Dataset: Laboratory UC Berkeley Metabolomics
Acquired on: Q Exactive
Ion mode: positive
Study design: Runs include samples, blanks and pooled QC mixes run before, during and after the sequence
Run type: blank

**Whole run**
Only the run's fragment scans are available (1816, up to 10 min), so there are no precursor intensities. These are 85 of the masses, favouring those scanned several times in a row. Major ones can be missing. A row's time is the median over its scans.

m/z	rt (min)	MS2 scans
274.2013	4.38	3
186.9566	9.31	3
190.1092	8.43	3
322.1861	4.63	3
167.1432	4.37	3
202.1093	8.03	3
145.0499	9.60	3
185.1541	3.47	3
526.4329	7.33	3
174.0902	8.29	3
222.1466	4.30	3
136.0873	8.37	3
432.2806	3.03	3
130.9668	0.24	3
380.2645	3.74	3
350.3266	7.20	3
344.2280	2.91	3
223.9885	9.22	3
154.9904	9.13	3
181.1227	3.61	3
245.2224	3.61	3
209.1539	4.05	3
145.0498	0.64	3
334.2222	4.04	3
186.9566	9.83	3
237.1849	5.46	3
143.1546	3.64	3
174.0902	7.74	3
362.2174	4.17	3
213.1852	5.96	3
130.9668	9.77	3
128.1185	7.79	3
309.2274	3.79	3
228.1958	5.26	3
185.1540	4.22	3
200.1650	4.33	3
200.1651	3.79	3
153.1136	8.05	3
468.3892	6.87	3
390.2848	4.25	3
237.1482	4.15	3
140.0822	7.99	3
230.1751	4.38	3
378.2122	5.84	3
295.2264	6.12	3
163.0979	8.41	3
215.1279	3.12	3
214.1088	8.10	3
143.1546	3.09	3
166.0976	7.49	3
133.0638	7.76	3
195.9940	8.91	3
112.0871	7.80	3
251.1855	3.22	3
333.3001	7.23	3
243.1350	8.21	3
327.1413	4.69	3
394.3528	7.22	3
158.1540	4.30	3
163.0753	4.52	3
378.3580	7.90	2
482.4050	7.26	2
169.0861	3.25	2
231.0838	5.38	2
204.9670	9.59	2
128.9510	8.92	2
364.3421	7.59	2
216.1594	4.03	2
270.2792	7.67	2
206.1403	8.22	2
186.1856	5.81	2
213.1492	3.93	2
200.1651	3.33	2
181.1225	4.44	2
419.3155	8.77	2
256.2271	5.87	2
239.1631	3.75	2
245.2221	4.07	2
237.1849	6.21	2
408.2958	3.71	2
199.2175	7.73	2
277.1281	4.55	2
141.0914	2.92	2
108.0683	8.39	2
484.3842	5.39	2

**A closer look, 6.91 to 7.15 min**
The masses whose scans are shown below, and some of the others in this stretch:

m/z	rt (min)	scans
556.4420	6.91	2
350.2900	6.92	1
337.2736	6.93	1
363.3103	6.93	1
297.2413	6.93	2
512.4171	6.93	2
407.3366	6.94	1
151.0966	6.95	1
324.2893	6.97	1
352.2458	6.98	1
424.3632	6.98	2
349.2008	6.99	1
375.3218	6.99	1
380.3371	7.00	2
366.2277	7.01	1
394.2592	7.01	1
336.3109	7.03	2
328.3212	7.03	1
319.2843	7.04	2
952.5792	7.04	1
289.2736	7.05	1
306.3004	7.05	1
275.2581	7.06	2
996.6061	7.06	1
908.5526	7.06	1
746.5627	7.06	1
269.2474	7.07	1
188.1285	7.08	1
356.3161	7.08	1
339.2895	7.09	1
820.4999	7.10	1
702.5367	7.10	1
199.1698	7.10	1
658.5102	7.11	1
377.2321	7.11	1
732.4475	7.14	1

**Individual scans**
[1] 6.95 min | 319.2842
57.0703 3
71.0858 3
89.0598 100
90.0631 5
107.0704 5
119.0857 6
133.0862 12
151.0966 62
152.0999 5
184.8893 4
Putatively Triethylene Glycol Monododecyl Ether (C18H38O4, [M+H]+): C(COCCOCCO)OCCCCCCCCCCCC Chain, branch and double-bond positions are not determined.
Annotated peaks:
  57.0703: C4H9+
  71.0858: C5H11+
  107.0704: C4H11O3+
  151.0966: C6H15O4+

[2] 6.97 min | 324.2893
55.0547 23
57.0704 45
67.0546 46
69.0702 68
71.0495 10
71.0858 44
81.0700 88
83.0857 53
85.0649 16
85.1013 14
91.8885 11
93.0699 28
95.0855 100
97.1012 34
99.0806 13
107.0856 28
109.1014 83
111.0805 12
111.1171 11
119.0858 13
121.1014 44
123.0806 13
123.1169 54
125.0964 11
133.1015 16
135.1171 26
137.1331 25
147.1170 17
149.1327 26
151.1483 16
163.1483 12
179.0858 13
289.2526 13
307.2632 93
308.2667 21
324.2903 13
Ion formula C20H38NO2+; adduct and structure open. Estimated probability 1.00.
Annotated peaks:
  55.0547: C4H7+
  57.0704: C4H9+
  67.0546: C5H7+
  69.0702: C5H9+
  71.0495: C4H7O+
  71.0858: C5H11+
  81.0700: C6H9+
  83.0857: C6H11+
  85.0649: C5H9O+
  85.1013: C6H13+
  93.0699: C7H9+
  95.0855: C7H11+
  97.1012: C7H13+
  99.0806: C6H11O+
  107.0856: C8H11+
  109.1014: C8H13+
  111.0805: C7H11O+
  111.1171: C8H15+
  119.0858: C9H11+
  121.1014: C9H13+
  123.0806: C8H11O+
  123.1169: C9H15+
  125.0964: C8H13O+
  133.1015: C10H13+
  135.1171: C10H15+
  137.1331: C10H17+
  147.1170: C11H15+
  149.1327: C11H17+
  151.1483: C11H19+
  163.1483: C12H19+
  289.2526: C20H33O+ (H2O + NH3 lost)
  307.2632: C20H35O2+ (NH3 lost)
  324.2903: C20H38NO2+ (precursor)

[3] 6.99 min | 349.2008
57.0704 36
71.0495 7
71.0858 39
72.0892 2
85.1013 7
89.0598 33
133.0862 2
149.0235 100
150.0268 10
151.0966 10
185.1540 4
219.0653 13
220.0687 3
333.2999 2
C20H29O5+; most likely C20H28O5 as [M+H]+. No structure assigned. Estimated probability 0.97. Likely class: Benzene and substituted derivatives.
Annotated peaks:
  57.0704: C4H9+
  71.0495: C4H7O+
  71.0858: C5H11+
  85.1013: C6H13+
  149.0235: C8H5O3+
  151.0966: C6H15O4+
  219.0653: C12H11O4+

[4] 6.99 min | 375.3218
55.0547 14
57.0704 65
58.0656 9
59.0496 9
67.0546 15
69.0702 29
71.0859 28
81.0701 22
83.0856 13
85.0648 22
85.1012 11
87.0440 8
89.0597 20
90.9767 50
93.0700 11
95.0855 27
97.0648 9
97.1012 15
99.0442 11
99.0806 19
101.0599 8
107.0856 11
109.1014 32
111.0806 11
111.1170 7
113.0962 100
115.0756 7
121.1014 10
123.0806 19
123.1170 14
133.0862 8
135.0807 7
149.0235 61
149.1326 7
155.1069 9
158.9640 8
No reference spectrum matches. Formula: undetermined. Small ions: 155.1069 C9H15O2+, 149.1326 C11H17+, 135.0807 C9H11O+, 133.0862 C6H13O3+, 123.1170 C9H15+, 123.0806 C8H11O+, 121.1014 C9H13+, 115.0756 C6H11O2+, 113.0962 C7H13O+, 111.1170 C8H15+, 111.0806 C7H11O+, 109.1014 C8H13+, 107.0856 C8H11+, 101.0599 C5H9O2+, 99.0806 C6H11O+, 99.0442 C5H7O2+, 97.1012 C7H13+, 97.0648 C6H9O+, 95.0855 C7H11+, 93.0700 C7H9+, 89.0597 C4H9O2+, 87.0440 C4H7O2+, 85.1012 C6H13+, 85.0648 C5H9O+, 83.0856 C6H11+, 81.0701 C6H9+, 71.0859 C5H11+, 69.0702 C5H9+, 67.0546 C5H7+, 59.0496 C3H7O+, 58.0656 C3H8N+, 57.0704 C4H9+, 55.0547 C4H7+. Possible markers: 89.0597 (polyethylene glycol unit).

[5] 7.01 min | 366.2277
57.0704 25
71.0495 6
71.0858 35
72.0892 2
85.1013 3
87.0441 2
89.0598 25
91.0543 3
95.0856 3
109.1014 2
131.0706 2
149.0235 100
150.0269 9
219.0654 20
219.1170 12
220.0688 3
Elutes with scan 3, and the two masses fit one molecule, C20H28O5, as [M+H]+ there and [M+NH4]+ here. That would make the ion C20H32NO5+.
Annotated peaks:
  57.0704: C4H9+
  71.0495: C4H7O+
  71.0858: C5H11+
  149.0235: C8H5O3+
  219.1170: C17H15+

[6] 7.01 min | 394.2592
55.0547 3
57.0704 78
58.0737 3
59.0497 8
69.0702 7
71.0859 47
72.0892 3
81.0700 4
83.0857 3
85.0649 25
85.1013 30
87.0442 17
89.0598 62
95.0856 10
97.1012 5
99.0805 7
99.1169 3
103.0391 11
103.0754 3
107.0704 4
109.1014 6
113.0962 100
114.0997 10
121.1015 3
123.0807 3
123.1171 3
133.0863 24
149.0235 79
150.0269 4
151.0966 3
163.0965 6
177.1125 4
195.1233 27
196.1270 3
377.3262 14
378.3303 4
C22H36NO5+; most likely C22H32O5 as [M+NH4]+. No structure assigned. Estimated probability 0.82.
Annotated peaks:
  57.0704: C4H9+
  59.0497: C3H7O+
  69.0702: C5H9+
  71.0859: C5H11+
  85.0649: C5H9O+
  85.1013: C6H13+
  87.0442: C4H7O2+
  95.0856: C7H11+
  97.1012: C7H13+
  99.0805: C6H11O+
  103.0391: C4H7O3+
  107.0704: C4H11O3+
  109.1014: C8H13+
  113.0962: C7H13O+
  149.0235: C8H5O3+
  163.0965: C7H15O4+
  195.1233: C8H19O5+

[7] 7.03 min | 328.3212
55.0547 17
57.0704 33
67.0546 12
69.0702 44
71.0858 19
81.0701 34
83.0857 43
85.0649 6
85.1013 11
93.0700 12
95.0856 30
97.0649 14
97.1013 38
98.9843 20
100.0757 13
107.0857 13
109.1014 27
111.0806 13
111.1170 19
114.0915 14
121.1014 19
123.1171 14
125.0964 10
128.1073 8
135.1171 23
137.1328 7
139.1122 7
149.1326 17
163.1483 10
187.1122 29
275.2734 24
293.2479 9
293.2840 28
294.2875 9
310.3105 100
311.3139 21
Ion formula probably C20H42NO2+. Estimated probability 0.88.
Annotated peaks:
  55.0547: C4H7+
  57.0704: C4H9+
  67.0546: C5H7+
  69.0702: C5H9+
  71.0858: C5H11+
  81.0701: C6H9+
  83.0857: C6H11+
  85.0649: C5H9O+
  85.1013: C6H13+
  93.0700: C7H9+
  95.0856: C7H11+
  97.0649: C6H9O+
  97.1013: C7H13+
  107.0857: C8H11+
  109.1014: C8H13+
  111.0806: C7H11O+
  111.1170: C8H15+
  121.1014: C9H13+
  123.1171: C9H15+
  125.0964: C8H13O+
  135.1171: C10H15+
  137.1328: C10H17+
  139.1122: C9H15O+
  149.1326: C11H17+
  163.1483: C12H19+
  275.2734: C20H35+ (2 H2O + NH3 lost)
  293.2840: C20H37O+ (H2O + NH3 lost)
  310.3105: C20H40NO+ (H2O lost)

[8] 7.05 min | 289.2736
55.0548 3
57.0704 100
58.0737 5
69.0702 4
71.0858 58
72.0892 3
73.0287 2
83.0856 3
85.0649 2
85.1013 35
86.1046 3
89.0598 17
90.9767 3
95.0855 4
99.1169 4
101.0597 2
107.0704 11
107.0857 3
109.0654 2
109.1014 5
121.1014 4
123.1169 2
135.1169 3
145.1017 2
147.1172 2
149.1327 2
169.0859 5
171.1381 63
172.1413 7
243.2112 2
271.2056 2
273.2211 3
C17H37O3+; most likely C17H36O3 as [M+H]+. No structure assigned. Estimated probability 0.98.
Annotated peaks:
  57.0704: C4H9+
  71.0858: C5H11+
  85.1013: C6H13+
  95.0855: C7H11+
  99.1169: C7H15+
  107.0704: C4H11O3+
  109.1014: C8H13+
Structure candidates for C17H36O3 [M+H]+, most likely first:
  2-(2-tridecoxyethoxy)ethanol, CCCCCCCCCCCCCOCCOCCO 0.24
  2-[2-(11-methyldodecoxy)ethoxy]ethanol, CC(C)CCCCCCCCCCOCCOCCO 0.03
  not listed 0.73

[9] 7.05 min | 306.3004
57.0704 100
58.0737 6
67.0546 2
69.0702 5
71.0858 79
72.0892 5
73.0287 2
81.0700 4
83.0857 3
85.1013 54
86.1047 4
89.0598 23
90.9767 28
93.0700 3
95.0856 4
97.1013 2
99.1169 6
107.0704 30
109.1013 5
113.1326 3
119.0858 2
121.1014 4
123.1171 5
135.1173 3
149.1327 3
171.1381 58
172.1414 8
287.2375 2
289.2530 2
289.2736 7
Comes out with scan 8, and the two masses fit one molecule, C17H36O3, as [M+H]+ there and [M+NH4]+ here. The ion is then C17H40NO3+.
Annotated peaks:
  57.0704: C4H9+
  69.0702: C5H9+
  71.0858: C5H11+
  85.1013: C6H13+
  95.0856: C7H11+
  99.1169: C7H15+
  107.0704: C4H11O3+
  109.1013: C8H13+
  123.1171: C9H15+
  289.2736: C17H37O3+ (NH3 lost)
Structure candidates for C17H36O3 [M+NH4]+, most likely first:
  2-[2-(11-methyldodecoxy)ethoxy]ethanol, CC(C)CCCCCCCCCCOCCOCCO 0.07
  2-(2-tridecoxyethoxy)ethanol, CCCCCCCCCCCCCOCCOCCO 0.06
  not listed 0.87

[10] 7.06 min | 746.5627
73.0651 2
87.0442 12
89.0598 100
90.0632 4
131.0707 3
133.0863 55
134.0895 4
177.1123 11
C37H80NO13+; most likely C37H76O13 as [M+NH4]+. No structure assigned. Estimated probability 0.89. Likely class: Organooxygen compounds.
Annotated peaks:
  87.0442: C4H7O2+
  89.0598: C4H9O2+
  133.0863: C6H13O3+
  177.1123: C8H17O4+
Structure candidates for C37H76O13 [M+NH4]+, most likely first:
  CCCCCCCCCCCCCOCCOCCOCCOCCOCCOCCOCCOCCOCCOCCOCCOCCO 0.46
  CC(C)CCCCCCCCCCOCCOCCOCCOCCOCCOCCOCCOCCOCCOCCOCCOCCO 0.04
  not listed 0.50

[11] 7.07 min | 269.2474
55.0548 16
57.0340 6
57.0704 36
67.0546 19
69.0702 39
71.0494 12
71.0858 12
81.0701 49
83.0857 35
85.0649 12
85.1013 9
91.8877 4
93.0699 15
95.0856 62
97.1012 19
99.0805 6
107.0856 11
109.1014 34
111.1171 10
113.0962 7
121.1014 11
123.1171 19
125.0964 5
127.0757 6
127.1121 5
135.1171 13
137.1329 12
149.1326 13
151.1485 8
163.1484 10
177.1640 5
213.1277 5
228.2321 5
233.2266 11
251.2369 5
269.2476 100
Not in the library, but it fragments like FA 18:1 offset by -14.0157 = -CH2. So [M+H]+ of C17H32O2. Reads as one CH2 fewer (demethylated form or lower homolog). The link is tentative.
Annotated peaks:
  55.0548: C4H7+
  57.0340: C3H5O+
  57.0704: C4H9+
  67.0546: C5H7+
  69.0702: C5H9+
  71.0494: C4H7O+
  71.0858: C5H11+
  81.0701: C6H9+
  83.0857: C6H11+
  85.0649: C5H9O+
  85.1013: C6H13+
  93.0699: C7H9+
  95.0856: C7H11+
  97.1012: C7H13+
  99.0805: C6H11O+
  107.0856: C8H11+
  109.1014: C8H13+
  111.1171: C8H15+
  113.0962: C7H13O+
  121.1014: C9H13+
  123.1171: C9H15+
  125.0964: C8H13O+
  127.1121: C8H15O+
  135.1171: C10H15+
  137.1329: C10H17+
  151.1485: C11H19+
  233.2266: C17H29+ (2 H2O lost)
  251.2369: C17H31O+ (H2O lost)
  269.2476: C17H33O2+ (precursor)

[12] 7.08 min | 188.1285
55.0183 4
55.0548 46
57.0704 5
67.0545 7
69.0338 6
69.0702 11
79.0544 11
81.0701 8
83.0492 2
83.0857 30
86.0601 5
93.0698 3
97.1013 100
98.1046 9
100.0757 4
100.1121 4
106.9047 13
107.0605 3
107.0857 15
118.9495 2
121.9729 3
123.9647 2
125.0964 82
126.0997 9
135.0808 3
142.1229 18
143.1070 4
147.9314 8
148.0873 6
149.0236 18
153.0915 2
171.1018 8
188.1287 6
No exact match. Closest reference: Azelaic acid, O=C(O)CCCCCCCC(=O)O ([M+H]+ 189.1121), shifted by -0.9840 (+HN -O). Likely C9H17NO3, observed as [M+H]+. Probably O replaced by NH (such as acid to amide); the site is not known. Treat the relationship as a lead only.
Annotated peaks:
  55.0183: C3H3O+
  55.0548: C4H7+
  67.0545: C5H7+
  69.0338: C4H5O+
  69.0702: C5H9+
  79.0544: C6H7+
  81.0701: C6H9+
  83.0492: C5H7O+
  83.0857: C6H11+
  86.0601: C4H8NO+
  93.0698: C7H9+
  97.1013: C7H13+ (C2H5NO3 lost)
  100.1121: C6H14N+ (C3H4O3 lost)
  107.0857: C8H11+
  125.0964: C8H13O+ (CH5NO2 lost)
  135.0808: C9H11O+ (2 H2O + NH3 lost)
  142.1229: C8H16NO+ (CH2O2 lost)
  143.1070: C8H15O2+ (CH3NO lost)
  153.0915: C9H13O2+ (H2O + NH3 lost)
  171.1018: C9H15O3+ (NH3 lost)
  188.1287: C9H18NO3+ (precursor)

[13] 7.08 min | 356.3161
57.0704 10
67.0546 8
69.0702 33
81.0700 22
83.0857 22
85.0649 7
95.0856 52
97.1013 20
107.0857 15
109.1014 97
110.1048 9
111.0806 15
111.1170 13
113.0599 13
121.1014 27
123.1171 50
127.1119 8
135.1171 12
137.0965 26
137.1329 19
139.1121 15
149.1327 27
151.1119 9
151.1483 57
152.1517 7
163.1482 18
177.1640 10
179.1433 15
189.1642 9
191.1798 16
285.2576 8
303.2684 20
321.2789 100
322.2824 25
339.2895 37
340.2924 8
C21H42NO3+; most likely C21H38O3 as [M+NH4]+. No structure assigned. Estimated probability 0.97.
Annotated peaks:
  57.0704: C4H9+
  67.0546: C5H7+
  69.0702: C5H9+
  81.0700: C6H9+
  83.0857: C6H11+
  85.0649: C5H9O+
  95.0856: C7H11+
  97.1013: C7H13+
  107.0857: C8H11+
  109.1014: C8H13+
  111.0806: C7H11O+
  111.1170: C8H15+
  113.0599: C6H9O2+
  121.1014: C9H13+
  123.1171: C9H15+
  127.1119: C8H15O+
  135.1171: C10H15+
  137.0965: C9H13O+
  137.1329: C10H17+
  139.1121: C9H15O+
  149.1327: C11H17+
  151.1119: C10H15O+
  151.1483: C11H19+
  163.1482: C12H19+
  177.1640: C13H21+
  179.1433: C12H19O+
  189.1642: C14H21+
  191.1798: C14H23+
  285.2576: C21H33+
  303.2684: C21H35O+ (2 H2O + NH3 lost)
  321.2789: C21H37O2+ (H2O + NH3 lost)
  339.2895: C21H39O3+ (NH3 lost)

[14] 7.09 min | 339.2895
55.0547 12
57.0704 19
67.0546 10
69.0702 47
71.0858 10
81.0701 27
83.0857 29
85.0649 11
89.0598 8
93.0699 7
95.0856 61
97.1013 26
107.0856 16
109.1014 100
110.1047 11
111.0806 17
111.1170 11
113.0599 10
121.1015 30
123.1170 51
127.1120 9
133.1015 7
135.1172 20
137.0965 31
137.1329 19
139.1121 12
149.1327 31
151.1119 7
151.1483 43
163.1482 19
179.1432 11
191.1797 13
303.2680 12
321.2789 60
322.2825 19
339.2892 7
Comes out with scan 13, and together they fit one molecule, C21H38O3, as [M+NH4]+ there and [M+H]+ here. That would make the ion C21H39O3+.
Annotated peaks:
  55.0547: C4H7+
  57.0704: C4H9+
  67.0546: C5H7+
  69.0702: C5H9+
  71.0858: C5H11+
  81.0701: C6H9+
  83.0857: C6H11+
  85.0649: C5H9O+
  93.0699: C7H9+
  95.0856: C7H11+
  97.1013: C7H13+
  107.0856: C8H11+
  109.1014: C8H13+
  111.0806: C7H11O+
  111.1170: C8H15+
  113.0599: C6H9O2+
  121.1015: C9H13+
  123.1170: C9H15+
  127.1120: C8H15O+
  133.1015: C10H13+
  135.1172: C10H15+
  137.0965: C9H13O+
  137.1329: C10H17+
  139.1121: C9H15O+
  149.1327: C11H17+
  151.1119: C10H15O+
  151.1483: C11H19+
  163.1482: C12H19+
  179.1432: C12H19O+
  191.1797: C14H23+
  303.2680: C21H35O+ (2 H2O lost)
  321.2789: C21H37O2+ (H2O lost)
  339.2892: C21H39O3+ (precursor)

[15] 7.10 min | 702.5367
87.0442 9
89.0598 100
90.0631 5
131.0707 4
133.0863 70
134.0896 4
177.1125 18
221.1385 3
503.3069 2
Ion formula probably C35H76NO12+. Estimated probability 0.58.
Annotated peaks:
  87.0442: C4H7O2+
  89.0598: C4H9O2+
  133.0863: C6H13O3+
  177.1125: C8H17O4+
Structure candidates for C35H72O12 [M+NH4]+, most likely first:
  CCCCCCCCCCCCCOCCOCCOCCOCCOCCOCCOCCOCCOCCOCCOCCO 0.41
  not listed 0.59

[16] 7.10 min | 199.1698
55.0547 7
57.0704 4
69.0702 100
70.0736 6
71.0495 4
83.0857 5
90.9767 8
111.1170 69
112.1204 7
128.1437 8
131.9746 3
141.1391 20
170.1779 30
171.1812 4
Ion formula C12H23O2+; adduct and structure open. Estimated probability 1.00.
Annotated peaks:
  55.0547: C4H7+
  69.0702: C5H9+
  83.0857: C6H11+
  111.1170: C8H15+ (C4H8O2 lost)
Structure candidates for C12H24O3 [M+H-H2O]+, most likely first:
  CC(C)C(=O)OCC(C)(C)C(O)C(C)C 0.16
  not listed 0.84

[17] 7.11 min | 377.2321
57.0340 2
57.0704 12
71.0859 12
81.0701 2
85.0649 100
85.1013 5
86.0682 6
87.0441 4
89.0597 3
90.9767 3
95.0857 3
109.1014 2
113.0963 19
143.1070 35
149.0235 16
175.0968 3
C22H33O5+; most likely C22H32O5 as [M+H]+. No structure assigned. Estimated probability 0.87.
Annotated peaks:
  57.0704: C4H9+
  71.0859: C5H11+
  85.0649: C5H9O+
  85.1013: C6H13+
  87.0441: C4H7O2+
  113.0963: C7H13O+
  143.1070: C8H15O2+
  149.0235: C8H5O3+

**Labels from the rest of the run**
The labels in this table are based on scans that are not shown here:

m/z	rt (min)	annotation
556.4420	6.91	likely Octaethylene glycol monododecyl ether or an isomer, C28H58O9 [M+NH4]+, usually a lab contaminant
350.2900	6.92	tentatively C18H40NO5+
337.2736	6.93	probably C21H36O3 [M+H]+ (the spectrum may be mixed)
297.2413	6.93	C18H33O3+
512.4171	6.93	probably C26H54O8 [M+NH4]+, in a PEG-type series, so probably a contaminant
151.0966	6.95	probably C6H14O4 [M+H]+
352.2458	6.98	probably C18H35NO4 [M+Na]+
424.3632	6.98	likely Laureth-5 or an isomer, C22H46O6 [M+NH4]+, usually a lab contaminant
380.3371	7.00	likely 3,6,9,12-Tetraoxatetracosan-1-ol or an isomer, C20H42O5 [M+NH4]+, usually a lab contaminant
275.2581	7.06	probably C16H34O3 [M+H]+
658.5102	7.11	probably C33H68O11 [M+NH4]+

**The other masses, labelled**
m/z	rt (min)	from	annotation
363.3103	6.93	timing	probably [M+H]+ of the molecule that gives 380.3371 (likely 3,6,9,12-Tetraoxatetracosan-1-ol or an isomer), usually a lab contaminant
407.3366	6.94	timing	probably [M+H]+ of the molecule that gives 424.3632 (likely Laureth-5 or an isomer), usually a lab contaminant
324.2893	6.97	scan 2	C20H38NO2+
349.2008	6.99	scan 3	probably C20H28O5 [M+H]+
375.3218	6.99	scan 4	no label
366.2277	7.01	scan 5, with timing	probably [M+NH4]+ of the molecule that gives 349.2008 (C20H28O5)
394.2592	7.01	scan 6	probably C22H32O5 [M+NH4]+
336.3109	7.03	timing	probably [M+NH4]+ of the molecule that gives 319.2843 (putatively Triethylene Glycol Monododecyl Ether or an isomer), usually a lab contaminant
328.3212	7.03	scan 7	tentatively C20H42NO2+
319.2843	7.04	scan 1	putatively Triethylene Glycol Monododecyl Ether or an isomer, C18H38O4 [M+H]+, usually a lab contaminant
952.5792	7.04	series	likely a PEG-type polymer or detergent, one of a series 44.026 Da apart in neutral mass
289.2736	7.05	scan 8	probably C17H36O3 [M+H]+, in a PEG-type series, so probably a contaminant
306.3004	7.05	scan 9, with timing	probably [M+NH4]+ of the molecule that gives 289.2736 (C17H36O3), in a PEG-type series, so probably a contaminant
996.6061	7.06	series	likely a PEG-type polymer or detergent, one of a series 44.026 Da apart in neutral mass
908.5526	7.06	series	likely a PEG-type polymer or detergent, one of a series 44.026 Da apart in neutral mass
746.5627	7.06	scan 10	probably C37H76O13 [M+NH4]+
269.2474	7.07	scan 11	probably C17H32O2 [M+H]+
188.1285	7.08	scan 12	probably C9H17NO3 [M+H]+
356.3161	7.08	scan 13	probably C21H38O3 [M+NH4]+
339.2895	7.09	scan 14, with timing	probably [M+H]+ of the molecule that gives 356.3161 (C21H38O3)
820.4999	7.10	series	likely a PEG-type polymer or detergent, one of a series 44.026 Da apart in neutral mass
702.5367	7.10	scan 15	tentatively C35H76NO12+
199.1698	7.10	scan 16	C12H23O2+
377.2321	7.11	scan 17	probably C22H32O5 [M+H]+
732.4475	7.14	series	likely a PEG-type polymer or detergent, one of a series 44.026 Da apart in neutral mass

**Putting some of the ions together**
- At 6.98 min, 2 masses probably come from one molecule, likely Laureth-5 or an isomer (C22H46O6), usually a lab contaminant: 424.3632 [M+NH4]+ and 407.3366 [M+H]+.
- At 6.99 min, 2 masses probably come from one molecule, C20H28O5: 349.2008 [M+H]+ and 366.2277 [M+NH4]+.
- At 7.00 min, 2 masses probably come from one molecule, likely 3,6,9,12-Tetraoxatetracosan-1-ol or an isomer (C20H42O5), usually a lab contaminant: 380.3371 [M+NH4]+ and 363.3103 [M+H]+.
- At 7.04 min, 2 masses probably come from one molecule, putatively Triethylene Glycol Monododecyl Ether or an isomer (C18H38O4), usually a lab contaminant: 319.2843 [M+H]+ and 336.3109 [M+NH4]+.
- At 7.05 min, 2 masses probably come from one molecule, C17H36O3, in a PEG-type series, so probably a contaminant: 289.2736 [M+H]+ and 306.3004 [M+NH4]+.
- At 7.08 min, 2 masses probably come from one molecule, C21H38O3: 356.3161 [M+NH4]+ and 339.2895 [M+H]+.